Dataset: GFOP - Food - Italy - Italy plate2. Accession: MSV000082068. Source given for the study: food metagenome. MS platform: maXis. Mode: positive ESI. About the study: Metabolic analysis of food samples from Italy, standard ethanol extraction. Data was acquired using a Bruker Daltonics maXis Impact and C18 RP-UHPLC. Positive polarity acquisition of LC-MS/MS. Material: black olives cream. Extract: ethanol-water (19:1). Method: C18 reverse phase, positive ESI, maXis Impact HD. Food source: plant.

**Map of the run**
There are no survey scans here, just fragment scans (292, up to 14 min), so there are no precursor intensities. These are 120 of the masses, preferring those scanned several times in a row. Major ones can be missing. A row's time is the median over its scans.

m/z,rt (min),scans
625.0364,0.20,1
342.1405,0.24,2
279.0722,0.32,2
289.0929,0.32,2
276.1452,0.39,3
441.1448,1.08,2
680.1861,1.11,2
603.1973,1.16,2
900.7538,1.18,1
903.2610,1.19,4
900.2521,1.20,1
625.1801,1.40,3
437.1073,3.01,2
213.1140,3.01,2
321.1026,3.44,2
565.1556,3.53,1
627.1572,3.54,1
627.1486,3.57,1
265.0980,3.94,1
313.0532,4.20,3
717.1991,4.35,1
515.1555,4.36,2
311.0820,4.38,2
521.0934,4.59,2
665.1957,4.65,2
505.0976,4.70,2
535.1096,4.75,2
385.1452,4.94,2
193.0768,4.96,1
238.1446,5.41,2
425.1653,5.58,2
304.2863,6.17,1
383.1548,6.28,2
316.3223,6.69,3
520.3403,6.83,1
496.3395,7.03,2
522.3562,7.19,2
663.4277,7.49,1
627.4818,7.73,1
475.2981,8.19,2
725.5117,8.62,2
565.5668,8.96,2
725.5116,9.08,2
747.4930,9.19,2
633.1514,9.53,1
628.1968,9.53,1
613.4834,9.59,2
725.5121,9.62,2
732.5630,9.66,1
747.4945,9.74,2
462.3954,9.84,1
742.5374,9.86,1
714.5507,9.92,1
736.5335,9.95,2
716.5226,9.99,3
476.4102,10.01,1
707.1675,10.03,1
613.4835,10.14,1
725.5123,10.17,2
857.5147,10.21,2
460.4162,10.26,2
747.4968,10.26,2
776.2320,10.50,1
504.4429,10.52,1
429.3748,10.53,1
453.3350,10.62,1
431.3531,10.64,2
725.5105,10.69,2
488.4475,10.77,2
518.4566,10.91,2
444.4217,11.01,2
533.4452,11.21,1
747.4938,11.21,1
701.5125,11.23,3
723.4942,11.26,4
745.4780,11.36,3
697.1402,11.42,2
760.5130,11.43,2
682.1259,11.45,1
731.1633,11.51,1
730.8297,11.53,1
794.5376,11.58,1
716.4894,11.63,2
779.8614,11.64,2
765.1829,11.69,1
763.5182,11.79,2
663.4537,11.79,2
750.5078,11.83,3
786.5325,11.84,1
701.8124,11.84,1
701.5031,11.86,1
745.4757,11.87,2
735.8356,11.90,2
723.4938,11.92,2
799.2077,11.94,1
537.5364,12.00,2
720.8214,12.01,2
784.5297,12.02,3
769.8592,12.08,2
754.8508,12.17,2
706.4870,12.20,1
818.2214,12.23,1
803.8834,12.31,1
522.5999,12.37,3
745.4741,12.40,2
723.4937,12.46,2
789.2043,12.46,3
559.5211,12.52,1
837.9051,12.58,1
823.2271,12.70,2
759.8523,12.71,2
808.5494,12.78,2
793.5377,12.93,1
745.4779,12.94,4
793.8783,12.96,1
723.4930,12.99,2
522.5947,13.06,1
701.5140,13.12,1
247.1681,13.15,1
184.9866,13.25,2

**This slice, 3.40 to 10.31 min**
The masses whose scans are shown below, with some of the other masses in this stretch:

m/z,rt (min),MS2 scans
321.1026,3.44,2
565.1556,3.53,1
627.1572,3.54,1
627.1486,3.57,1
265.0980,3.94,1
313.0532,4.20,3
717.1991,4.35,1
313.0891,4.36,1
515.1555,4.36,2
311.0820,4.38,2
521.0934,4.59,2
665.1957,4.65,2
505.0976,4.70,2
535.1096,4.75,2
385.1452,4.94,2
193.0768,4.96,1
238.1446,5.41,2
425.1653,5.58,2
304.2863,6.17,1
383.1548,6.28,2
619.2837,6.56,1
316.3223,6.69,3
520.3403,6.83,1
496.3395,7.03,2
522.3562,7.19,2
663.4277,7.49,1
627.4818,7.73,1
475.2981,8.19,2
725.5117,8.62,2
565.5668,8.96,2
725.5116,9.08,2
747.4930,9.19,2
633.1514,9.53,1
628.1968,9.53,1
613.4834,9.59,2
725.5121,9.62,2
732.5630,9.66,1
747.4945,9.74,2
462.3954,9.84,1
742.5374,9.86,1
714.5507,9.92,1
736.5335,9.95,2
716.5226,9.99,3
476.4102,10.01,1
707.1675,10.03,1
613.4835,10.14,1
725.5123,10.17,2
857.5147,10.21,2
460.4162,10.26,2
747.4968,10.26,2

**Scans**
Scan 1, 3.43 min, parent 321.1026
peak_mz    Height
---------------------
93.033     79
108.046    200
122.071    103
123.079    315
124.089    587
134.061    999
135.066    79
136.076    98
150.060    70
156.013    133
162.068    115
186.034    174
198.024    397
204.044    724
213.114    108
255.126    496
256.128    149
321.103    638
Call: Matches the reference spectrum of N4-Acetylsulfamethazine. Formula C14H16N4O3S, ion [M+H]+, structure O=S(=O)(Nc1nc(C)cc(C)n1)c1ccc(NC(C)=O)cc1.
Fragment ions: 321.103: C14H17N4O3S+ precursor | 255.126: C14H15N4O+ (H2O2S lost) | 213.114: C12H13N4+ | 204.044: C6H10N3O3S+ | 198.024: C8H8NO3S+ | 186.034: C6H8N3O2S+ | 162.068: C8H8N3O+ | 156.013: C6H6NO2S+ | 136.076: C8H10NO+ | 134.061: C8H8NO+ | 124.089: C6H10N3+ | 123.079: C6H9N3+•

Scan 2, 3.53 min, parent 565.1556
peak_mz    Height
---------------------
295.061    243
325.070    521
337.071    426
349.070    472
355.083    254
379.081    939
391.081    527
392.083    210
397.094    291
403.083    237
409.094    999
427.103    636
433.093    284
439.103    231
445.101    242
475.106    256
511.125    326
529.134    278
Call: Ion formula C26H29O14+; adduct and structure open.
Fragment ions: 529.134: C26H25O12+ (2 H2O lost) | 511.125: C26H23O11+ (3 H2O lost) | 475.106: C26H19O9+ | 445.101: C18H21O13+ | 439.103: C23H19O9+ | 433.093: C24H17O8+ | 427.103: C22H19O9+ | 403.083: C23H15O7+ | 397.094: C21H17O8+ | 355.083: C19H15O7+ | 337.071: C19H13O6+ | 325.070: C18H13O6+ | 295.061: C17H11O5+

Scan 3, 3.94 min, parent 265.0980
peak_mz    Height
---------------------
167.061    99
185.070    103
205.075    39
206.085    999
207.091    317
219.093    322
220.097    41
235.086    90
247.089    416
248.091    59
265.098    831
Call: Likely Perlolyrine, OCc1ccc(-c2nccc3c2[nH]c2ccccc23)o1 (C16H12N2O2, [M+H]+).
Fragment ions: 265.098: C16H13N2O2+ precursor | 247.089: C16H11N2O+ (H2O lost) | 235.086: C15H11N2O+ (CH2O lost) | 219.093: C15H11N2+ (CH2O2 lost) | 206.085: C14H10N2+• | 167.061: C11H7N2+ (C5H6O2 lost)
Possible structures for C16H12N2O2 [M+H]+ (probability): 74% Perlolyrine, OCc1ccc(-c2nccc3c2[nH]c2ccccc23)o1 | 26% something else

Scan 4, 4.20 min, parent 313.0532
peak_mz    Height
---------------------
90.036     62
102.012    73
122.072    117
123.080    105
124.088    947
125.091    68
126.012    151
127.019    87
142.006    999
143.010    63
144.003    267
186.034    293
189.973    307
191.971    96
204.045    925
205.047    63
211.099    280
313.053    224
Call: [M+H]+ of C12H13ClN4O2S; best candidate, uncertain: Cc1cc(C)nc(NS(=O)(=O)c2ccc(N)c(Cl)c2)n1.
Fragment ions: 313.053: C12H14ClN4O2S+ precursor | 211.099: C12H11N4+ | 204.045: C11H9ClN2+• | 189.973: C6H5ClNO2S+ | 142.006: C6H5ClNO+ | 124.088: C6H10N3+ | 123.080: C6H9N3+• | 122.072: C6H8N3+ | 90.036: C6H4N+
Possible structures for C12H13ClN4O2S [M+H]+ (probability): 65% Cc1cc(C)nc(NS(=O)(=O)c2ccc(N)c(Cl)c2)n1 | 5% Cc1cc(C)nc(NS(=O)(=O)c2ccc(N)cc2Cl)n1 | 30% something else

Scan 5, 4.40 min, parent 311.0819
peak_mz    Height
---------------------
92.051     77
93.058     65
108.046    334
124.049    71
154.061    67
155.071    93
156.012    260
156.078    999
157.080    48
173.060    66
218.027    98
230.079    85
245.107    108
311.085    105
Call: Putatively Sulfadimethoxine (C12H14N4O4S, [M+H]+): O(C)c1cc(NS(=O)(=O)c2ccc(N)cc2)nc(OC)n1 Alternative with the same formula: Sulfadoxine (COc1ncnc(NS(=O)(=O)c2ccc(N)cc2)c1OC).
Fragment ions: 311.085: C12H15N4O4S+ precursor | 156.078: C6H10N3O2+ | 156.012: C6H6NO2S+ | 155.071: C8H11O3+ | 108.046: C6H6NO+ | 92.051: C6H6N+

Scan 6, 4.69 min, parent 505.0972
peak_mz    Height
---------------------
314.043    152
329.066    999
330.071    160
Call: Ion C23H21O13+, likely [M+H]+ of C23H20O13; structure open.
Fragment ions: 329.066: C17H13O7+ | 314.043: C16H10O7+•

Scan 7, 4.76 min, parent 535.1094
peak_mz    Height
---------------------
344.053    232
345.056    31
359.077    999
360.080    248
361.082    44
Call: Ion C24H23O14+, likely [M+H]+ of C24H22O14; structure open.
Fragment ions: 359.077: C18H15O8+ | 344.053: C17H12O8+•
Possible structures for C24H22O14 [M+H]+ (probability): 13% COc1cc(-c2oc3cc4c(c(O)c3c(=O)c2OC)OCO4)ccc1OC1OC(C(=O)O)C(O)C(O)C1O | 87% something else

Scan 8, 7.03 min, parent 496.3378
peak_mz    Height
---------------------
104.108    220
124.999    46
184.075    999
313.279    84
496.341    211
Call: Ion formula C24H51NO7P+; adduct and structure open.
Fragment ions: 496.341: C24H51NO7P+ precursor | 184.075: C5H15NO4P+ | 104.108: C5H14NO+

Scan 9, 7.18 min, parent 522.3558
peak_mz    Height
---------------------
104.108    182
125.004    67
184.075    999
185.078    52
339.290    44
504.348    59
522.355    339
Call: Fragments are those of a lysophosphatidylcholine. Mass fits LPC 18:1, C26H52NO7P, as [M+H]+.
Fragment ions: 522.355: C26H53NO7P+ precursor | 504.348: C26H51NO6P+ (H2O lost) | 339.290: C21H39O3+ | 184.075: C5H15NO4P+ | 104.108: C5H14NO+

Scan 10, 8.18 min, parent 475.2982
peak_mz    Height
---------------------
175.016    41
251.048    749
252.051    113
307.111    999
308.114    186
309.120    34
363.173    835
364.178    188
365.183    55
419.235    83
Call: Ion C28H44O4P+, likely [M+H]+ of C28H43O4P; structure open.
Fragment ions: 419.235: C24H36O4P+ (C4H8 lost) | 363.173: C20H28O4P+ | 307.111: C16H20O4P+ | 251.048: C12H12O4P+ | 175.016: C6H8O4P+

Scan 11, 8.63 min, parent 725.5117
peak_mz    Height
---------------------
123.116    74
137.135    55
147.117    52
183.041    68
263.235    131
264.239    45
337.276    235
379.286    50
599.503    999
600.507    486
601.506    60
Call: Ion C41H74O8P+, likely [M+H]+ of C41H73O8P; structure open.
Fragment ions: 379.286: C23H39O4+ | 337.276: C21H37O3+ | 147.117: C11H15+

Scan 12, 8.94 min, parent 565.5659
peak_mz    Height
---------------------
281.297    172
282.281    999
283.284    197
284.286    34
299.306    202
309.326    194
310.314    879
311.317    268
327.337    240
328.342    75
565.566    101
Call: Likely N-[2-(hexadecanoylamino)ethyl]octadecanamide, CCCCCCCCCCCCCCCCCC(=O)NCCNC(=O)CCCCCCCCCCCCCCC or a close isomer (C36H72N2O2, [M+H]+). Likely class: Fatty Acyls.
Fragment ions: 565.566: C36H73N2O2+ precursor | 327.337: C20H43N2O+ | 310.314: C20H40NO+ | 309.326: C20H41N2+ | 299.306: C18H39N2O+ | 282.281: C18H36NO+ | 281.297: C18H37N2+

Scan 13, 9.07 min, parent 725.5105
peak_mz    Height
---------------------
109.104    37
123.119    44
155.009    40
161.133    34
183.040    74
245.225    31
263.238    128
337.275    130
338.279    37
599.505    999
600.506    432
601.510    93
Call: Ion C41H74O8P+, likely [M+H]+ of C41H73O8P; structure open.
Fragment ions: 599.505: C39H67O4+ | 337.275: C21H37O3+ | 263.238: C18H31O+

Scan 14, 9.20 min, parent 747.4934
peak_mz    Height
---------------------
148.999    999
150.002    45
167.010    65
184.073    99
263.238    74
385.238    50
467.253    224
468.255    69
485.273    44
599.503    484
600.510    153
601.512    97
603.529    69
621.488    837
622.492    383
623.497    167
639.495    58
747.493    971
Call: Tentatively CCCCCC=CCC=CCCCCCCCC(=O)OCC(COP(=O)(O)OCC)OC(=O)CCCCCCCC=CCC=CCCCCC or a related isomer (C41H73O8P, [M+Na]+).
Fragment ions: 747.493: C41H73NaO8P+ precursor | 639.495: C39H69NaO3P+ | 485.273: C25H42O7P+ | 467.253: C23H41NaO6P+ | 148.999: C2H7NaO4P+

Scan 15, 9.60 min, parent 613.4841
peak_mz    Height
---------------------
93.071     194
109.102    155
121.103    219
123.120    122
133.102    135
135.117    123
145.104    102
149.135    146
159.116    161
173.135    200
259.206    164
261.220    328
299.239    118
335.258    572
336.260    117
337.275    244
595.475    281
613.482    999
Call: Ion C39H65O5+, likely [M+H]+ of C39H64O5; structure open.
Fragment ions: 613.482: C39H65O5+ precursor | 595.475: C39H63O4+ (H2O lost) | 337.275: C21H37O3+ | 335.258: C21H35O3+ | 299.239: C21H31O+ | 259.206: C18H27O+ | 135.117: C10H15+ | 133.102: C10H13+ | 121.103: C9H13+ | 109.102: C8H13+ | 93.071: C7H9+

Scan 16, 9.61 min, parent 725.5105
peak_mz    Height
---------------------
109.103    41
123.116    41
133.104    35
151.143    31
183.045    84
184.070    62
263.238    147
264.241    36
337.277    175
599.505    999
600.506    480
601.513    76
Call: Ion C41H74O8P+, likely [M+H]+ of C41H73O8P; structure open.
Fragment ions: 599.505: C39H67O4+ | 337.277: C21H37O3+ | 263.238: C18H31O+ | 183.045: C12H7O2+ | 109.103: C8H13+

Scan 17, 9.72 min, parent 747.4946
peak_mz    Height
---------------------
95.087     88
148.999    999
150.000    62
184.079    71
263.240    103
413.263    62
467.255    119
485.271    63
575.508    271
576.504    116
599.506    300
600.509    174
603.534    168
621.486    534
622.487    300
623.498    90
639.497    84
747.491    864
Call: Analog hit: PG 36:4 | [M+Na]+ | delta -46.0055 | -CH2O2. Ion C41H73NaO8P+, neutral C41H73O8P. The link is tentative.
Fragment ions: 747.491: C41H73NaO8P+ precursor | 467.255: C23H41NaO6P+ | 148.999: C2H7NaO4P+

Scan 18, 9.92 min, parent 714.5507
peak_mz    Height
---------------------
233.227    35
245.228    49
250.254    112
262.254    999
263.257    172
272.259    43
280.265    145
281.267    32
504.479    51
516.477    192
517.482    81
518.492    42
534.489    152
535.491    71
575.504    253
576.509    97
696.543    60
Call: Tentatively the lipid HexCer 34:2;O3 (C40H75NO9, [M+H]+).
Fragment ions: 696.543: C40H74NO8+ (H2O lost) | 575.504: C37H67O4+ | 534.489: C34H64NO3+ | 504.479: C33H62NO2+ | 280.265: C18H34NO+ | 272.259: C16H34NO2+ | 262.254: C18H32N+ | 250.254: C17H32N+ | 245.228: C18H29+

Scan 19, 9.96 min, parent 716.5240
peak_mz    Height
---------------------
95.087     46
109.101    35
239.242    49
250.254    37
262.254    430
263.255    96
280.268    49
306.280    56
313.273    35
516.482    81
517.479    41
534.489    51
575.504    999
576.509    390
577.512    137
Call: Fragments are those of a phosphatidylethanolamine. Mass fits PE 34:2, C39H74NO8P, as [M+H]+.
Fragment ions: 575.504: C37H67O4+ | 534.489: C34H64NO3+ | 516.482: C34H62NO2+ | 306.280: C20H36NO+ | 262.254: C18H32N+

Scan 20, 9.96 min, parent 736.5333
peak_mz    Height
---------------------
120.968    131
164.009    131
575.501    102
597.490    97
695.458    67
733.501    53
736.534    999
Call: Comes out with scan 18, and together they fit one molecule, C40H75NO9, as [M+H]+ there and [M+Na]+ here. So this ion is probably C40H75NNaO9+.
Fragment ions: 736.534: C40H75NNaO9+ precursor | 575.501: C35H68NaO4+ | 164.009: C6H5NaO4+•

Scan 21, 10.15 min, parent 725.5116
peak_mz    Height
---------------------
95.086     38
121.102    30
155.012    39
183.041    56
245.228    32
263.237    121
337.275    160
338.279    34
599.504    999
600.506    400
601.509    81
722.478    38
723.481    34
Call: Ion C41H74O8P+, likely [M+H]+ of C41H73O8P; structure open.
Fragment ions: 599.504: C39H67O4+ | 337.275: C21H37O3+ | 263.237: C18H31O+

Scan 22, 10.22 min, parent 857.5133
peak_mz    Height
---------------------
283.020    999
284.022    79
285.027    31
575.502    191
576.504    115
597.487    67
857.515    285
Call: Ion C43H79NaO13P+, likely [M+Na]+ of C43H79O13P; structure open.
Fragment ions: 857.515: C43H79NaO13P+ precursor | 283.020: C6H13NaO9P+

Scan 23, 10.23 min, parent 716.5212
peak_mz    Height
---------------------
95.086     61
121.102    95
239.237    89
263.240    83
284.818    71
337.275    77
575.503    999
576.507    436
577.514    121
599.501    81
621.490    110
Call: phosphatidylethanolamine; PE 34:2; C39H74NO8P; [M+H]+.
Fragment ions: 621.490: C34H70O7P+ (C5H5NO lost) | 337.275: C21H37O3+ | 263.240: C18H31O+ | 239.237: C16H31O+ | 121.102: C9H13+ | 95.086: C7H11+

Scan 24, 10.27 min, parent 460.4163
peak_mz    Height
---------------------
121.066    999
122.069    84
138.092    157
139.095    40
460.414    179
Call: Likely N-Docosanoyltyramine, CCCCCCCCCCCCCCCCCCCCCC(=O)NCCc1ccc(O)cc1 or a close isomer (C30H53NO2, [M+H]+).
Fragment ions: 460.414: C30H54NO2+ precursor | 138.092: C8H12NO+ | 121.066: C8H9O+
Possible structures for C30H53NO2 [M+H]+ (probability): 50% N-Docosanoyltyramine, CCCCCCCCCCCCCCCCCCCCCC(=O)NCCc1ccc(O)cc1 | 50% something else

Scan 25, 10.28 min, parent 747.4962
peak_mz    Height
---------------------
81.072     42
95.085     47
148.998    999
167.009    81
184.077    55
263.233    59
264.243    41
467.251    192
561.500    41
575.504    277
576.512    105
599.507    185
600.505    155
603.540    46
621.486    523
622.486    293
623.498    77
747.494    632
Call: Tentatively CCCCCC=CCC=CCCCCCCCC(=O)OCC(COP(=O)(O)OCC)OC(=O)CCCCCCCC=CCC=CCCCCC or a related isomer (C41H73O8P, [M+Na]+).
Fragment ions: 747.494: C41H73NaO8P+ precursor | 167.009: C2H9NaO5P+ | 148.998: C2H7NaO4P+
Possible structures for C41H73O8P [M+Na]+ (probability): 26% CCCCCC=CCC=CCCCCCCCC(=O)OCC(COP(=O)(O)OCC)OC(=O)CCCCCCCC=CCC=CCCCCC | 74% something else

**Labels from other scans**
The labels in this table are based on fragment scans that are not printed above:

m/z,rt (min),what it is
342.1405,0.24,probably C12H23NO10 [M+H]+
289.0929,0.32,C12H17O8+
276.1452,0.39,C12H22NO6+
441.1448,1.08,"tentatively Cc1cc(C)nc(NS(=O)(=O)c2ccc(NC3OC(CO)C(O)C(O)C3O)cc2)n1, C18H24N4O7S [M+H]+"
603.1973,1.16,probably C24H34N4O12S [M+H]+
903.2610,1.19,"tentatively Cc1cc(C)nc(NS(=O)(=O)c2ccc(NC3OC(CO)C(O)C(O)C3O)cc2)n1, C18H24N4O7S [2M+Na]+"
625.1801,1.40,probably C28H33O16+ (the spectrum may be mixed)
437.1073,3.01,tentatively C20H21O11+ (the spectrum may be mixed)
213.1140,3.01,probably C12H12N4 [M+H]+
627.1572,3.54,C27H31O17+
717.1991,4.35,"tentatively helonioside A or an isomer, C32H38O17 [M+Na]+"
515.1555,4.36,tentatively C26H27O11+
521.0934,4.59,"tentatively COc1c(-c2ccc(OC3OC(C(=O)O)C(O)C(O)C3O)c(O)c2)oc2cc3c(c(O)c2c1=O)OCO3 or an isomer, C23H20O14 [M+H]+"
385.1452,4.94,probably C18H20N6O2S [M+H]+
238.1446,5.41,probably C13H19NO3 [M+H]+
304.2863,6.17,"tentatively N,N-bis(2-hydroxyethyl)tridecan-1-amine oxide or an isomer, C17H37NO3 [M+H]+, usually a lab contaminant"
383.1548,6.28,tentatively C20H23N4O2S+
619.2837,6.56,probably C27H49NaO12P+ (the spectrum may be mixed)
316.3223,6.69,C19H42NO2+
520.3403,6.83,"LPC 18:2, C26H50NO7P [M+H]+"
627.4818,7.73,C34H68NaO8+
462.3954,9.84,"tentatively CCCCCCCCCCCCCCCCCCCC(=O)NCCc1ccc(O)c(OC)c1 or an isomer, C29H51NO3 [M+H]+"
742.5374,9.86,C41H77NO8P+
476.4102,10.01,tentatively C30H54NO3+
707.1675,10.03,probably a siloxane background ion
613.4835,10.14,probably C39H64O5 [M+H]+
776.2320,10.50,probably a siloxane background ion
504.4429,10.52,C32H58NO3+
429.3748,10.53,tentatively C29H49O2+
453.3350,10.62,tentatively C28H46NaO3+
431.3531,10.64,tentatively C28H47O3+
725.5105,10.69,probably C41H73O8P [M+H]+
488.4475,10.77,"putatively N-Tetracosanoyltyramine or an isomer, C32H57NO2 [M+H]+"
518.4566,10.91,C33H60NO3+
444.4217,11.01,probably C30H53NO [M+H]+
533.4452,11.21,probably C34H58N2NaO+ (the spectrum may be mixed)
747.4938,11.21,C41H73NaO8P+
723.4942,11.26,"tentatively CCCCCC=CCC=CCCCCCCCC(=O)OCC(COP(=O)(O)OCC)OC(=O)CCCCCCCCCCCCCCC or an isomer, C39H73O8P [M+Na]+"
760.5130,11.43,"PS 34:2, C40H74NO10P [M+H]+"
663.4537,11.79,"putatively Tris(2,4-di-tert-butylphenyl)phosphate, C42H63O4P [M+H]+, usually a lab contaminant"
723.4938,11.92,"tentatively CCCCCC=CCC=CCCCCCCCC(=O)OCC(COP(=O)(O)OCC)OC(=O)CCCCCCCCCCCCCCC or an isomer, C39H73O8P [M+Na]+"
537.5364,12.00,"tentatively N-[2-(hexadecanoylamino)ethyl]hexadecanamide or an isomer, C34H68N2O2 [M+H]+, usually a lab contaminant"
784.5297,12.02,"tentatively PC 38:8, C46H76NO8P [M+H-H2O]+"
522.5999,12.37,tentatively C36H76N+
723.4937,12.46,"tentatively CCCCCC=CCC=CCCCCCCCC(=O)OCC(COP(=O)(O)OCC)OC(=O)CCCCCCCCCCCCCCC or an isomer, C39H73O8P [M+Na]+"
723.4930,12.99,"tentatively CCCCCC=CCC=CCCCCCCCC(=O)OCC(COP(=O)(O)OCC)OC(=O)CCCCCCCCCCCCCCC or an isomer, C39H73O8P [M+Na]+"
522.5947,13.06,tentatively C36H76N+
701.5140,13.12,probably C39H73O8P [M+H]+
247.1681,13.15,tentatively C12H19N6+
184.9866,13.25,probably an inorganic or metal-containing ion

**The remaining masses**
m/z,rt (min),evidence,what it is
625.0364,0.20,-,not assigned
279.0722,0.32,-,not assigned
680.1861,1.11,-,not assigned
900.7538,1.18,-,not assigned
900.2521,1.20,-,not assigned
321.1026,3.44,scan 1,"putatively N4-Acetylsulfamethazine, C14H16N4O3S [M+H]+"
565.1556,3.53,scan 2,C26H29O14+
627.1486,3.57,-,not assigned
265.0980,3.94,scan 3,"likely Perlolyrine, C16H12N2O2 [M+H]+"
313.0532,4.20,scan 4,"tentatively Cc1cc(C)nc(NS(=O)(=O)c2ccc(N)c(Cl)c2)n1, C12H13ClN4O2S [M+H]+, often an added standard"
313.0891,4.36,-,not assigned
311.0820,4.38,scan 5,"putatively Sulfadimethoxine or an isomer, C12H14N4O4S [M+H]+, often an added standard"
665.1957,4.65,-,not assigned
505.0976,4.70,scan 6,probably C23H20O13 [M+H]+
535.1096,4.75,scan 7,probably C24H22O14 [M+H]+
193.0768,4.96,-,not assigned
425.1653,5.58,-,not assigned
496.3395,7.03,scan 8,C24H51NO7P+
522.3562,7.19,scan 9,"LPC 18:1, C26H52NO7P [M+H]+"
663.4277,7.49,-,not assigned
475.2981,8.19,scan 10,probably C28H43O4P [M+H]+
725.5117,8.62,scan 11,probably C41H73O8P [M+H]+
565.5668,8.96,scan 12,"likely N-[2-(hexadecanoylamino)ethyl]octadecanamide or an isomer, C36H72N2O2 [M+H]+, usually a lab contaminant"
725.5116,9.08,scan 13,probably C41H73O8P [M+H]+
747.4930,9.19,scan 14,"tentatively CCCCCC=CCC=CCCCCCCCC(=O)OCC(COP(=O)(O)OCC)OC(=O)CCCCCCCC=CCC=CCCCCC or an isomer, C41H73O8P [M+Na]+"
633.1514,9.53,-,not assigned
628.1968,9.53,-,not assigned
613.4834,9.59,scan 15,probably C39H64O5 [M+H]+
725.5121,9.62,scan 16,probably C41H73O8P [M+H]+
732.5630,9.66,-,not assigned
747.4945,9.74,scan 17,probably C41H73O8P [M+Na]+
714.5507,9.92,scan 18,"tentatively HexCer 34:2;O3, C40H75NO9 [M+H]+"
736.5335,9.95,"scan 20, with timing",probably [M+Na]+ of the molecule that gives 714.5507 (tentatively HexCer 34:2;O3)
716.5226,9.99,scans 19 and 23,"PE 34:2, C39H74NO8P [M+H]+"
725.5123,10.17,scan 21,probably C41H73O8P [M+H]+
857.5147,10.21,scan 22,probably C43H79O13P [M+Na]+
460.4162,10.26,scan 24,"likely N-Docosanoyltyramine or an isomer, C30H53NO2 [M+H]+"
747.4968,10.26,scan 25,"tentatively CCCCCC=CCC=CCCCCCCCC(=O)OCC(COP(=O)(O)OCC)OC(=O)CCCCCCCC=CCC=CCCCCC or an isomer, C41H73O8P [M+Na]+"
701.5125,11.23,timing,probably [M+H]+ of the molecule that gives 723.4942 (C39H73O8P)
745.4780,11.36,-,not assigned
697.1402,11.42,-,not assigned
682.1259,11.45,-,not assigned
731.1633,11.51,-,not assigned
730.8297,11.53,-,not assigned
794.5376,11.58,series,"probably a PEG-type polymer or detergent, one of a series 44.026 Da apart in neutral mass"
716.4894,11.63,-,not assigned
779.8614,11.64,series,"probably a PEG-type polymer or detergent, one of a series 44.026 Da apart in neutral mass"
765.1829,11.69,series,"probably a PEG-type polymer or detergent, one of a series 44.026 Da apart in neutral mass"
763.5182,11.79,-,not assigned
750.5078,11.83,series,"probably a PEG-type polymer or detergent, one of a series 44.026 Da apart in neutral mass"
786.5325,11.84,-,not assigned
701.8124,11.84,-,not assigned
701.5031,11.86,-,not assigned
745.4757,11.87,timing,probably [M+2Na-H]+ of the molecule that gives 723.4938 (C39H73O8P)
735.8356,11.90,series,"probably a PEG-type polymer or detergent, one of a series 44.026 Da apart in neutral mass"
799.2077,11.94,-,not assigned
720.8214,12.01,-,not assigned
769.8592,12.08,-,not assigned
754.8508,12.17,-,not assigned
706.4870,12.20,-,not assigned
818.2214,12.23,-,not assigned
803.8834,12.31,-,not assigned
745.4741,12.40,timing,probably [M+2Na-H]+ of the molecule that gives 723.4937 (C39H73O8P)
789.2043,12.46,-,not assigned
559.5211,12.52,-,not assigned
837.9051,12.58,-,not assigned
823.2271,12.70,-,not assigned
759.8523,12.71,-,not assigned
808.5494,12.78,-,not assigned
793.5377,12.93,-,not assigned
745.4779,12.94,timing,probably [M+2Na-H]+ of the molecule that gives 723.4930 (C39H73O8P)
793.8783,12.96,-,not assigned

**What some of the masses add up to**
- At 9.92 min, 2 masses probably come from one molecule, tentatively HexCer 34:2;O3 (C40H75NO9): 714.5507 [M+H]+ and 736.5335 [M+Na]+.
- At 11.26 min, 2 masses probably come from one molecule, tentatively CCCCCC=CCC=CCCCCCCCC(=O)OCC(COP(=O)(O)OCC)OC(=O)CCCCCCCCCCCCCCC or an isomer (C39H73O8P): 723.4942 [M+Na]+ and 701.5125 [M+H]+.
- At 11.92 min, 2 masses probably come from one molecule, tentatively CCCCCC=CCC=CCCCCCCCC(=O)OCC(COP(=O)(O)OCC)OC(=O)CCCCCCCCCCCCCCC or an isomer (C39H73O8P): 723.4938 [M+Na]+ and 745.4757 [M+2Na-H]+.
- At 12.46 min, 2 masses probably come from one molecule, tentatively CCCCCC=CCC=CCCCCCCCC(=O)OCC(COP(=O)(O)OCC)OC(=O)CCCCCCCCCCCCCCC or an isomer (C39H73O8P): 723.4937 [M+Na]+ and 745.4741 [M+2Na-H]+.
- At 12.99 min, 2 masses probably come from one molecule, tentatively CCCCCC=CCC=CCCCCCCCC(=O)OCC(COP(=O)(O)OCC)OC(=O)CCCCCCCCCCCCCCC or an isomer (C39H73O8P): 723.4930 [M+Na]+ and 745.4779 [M+2Na-H]+.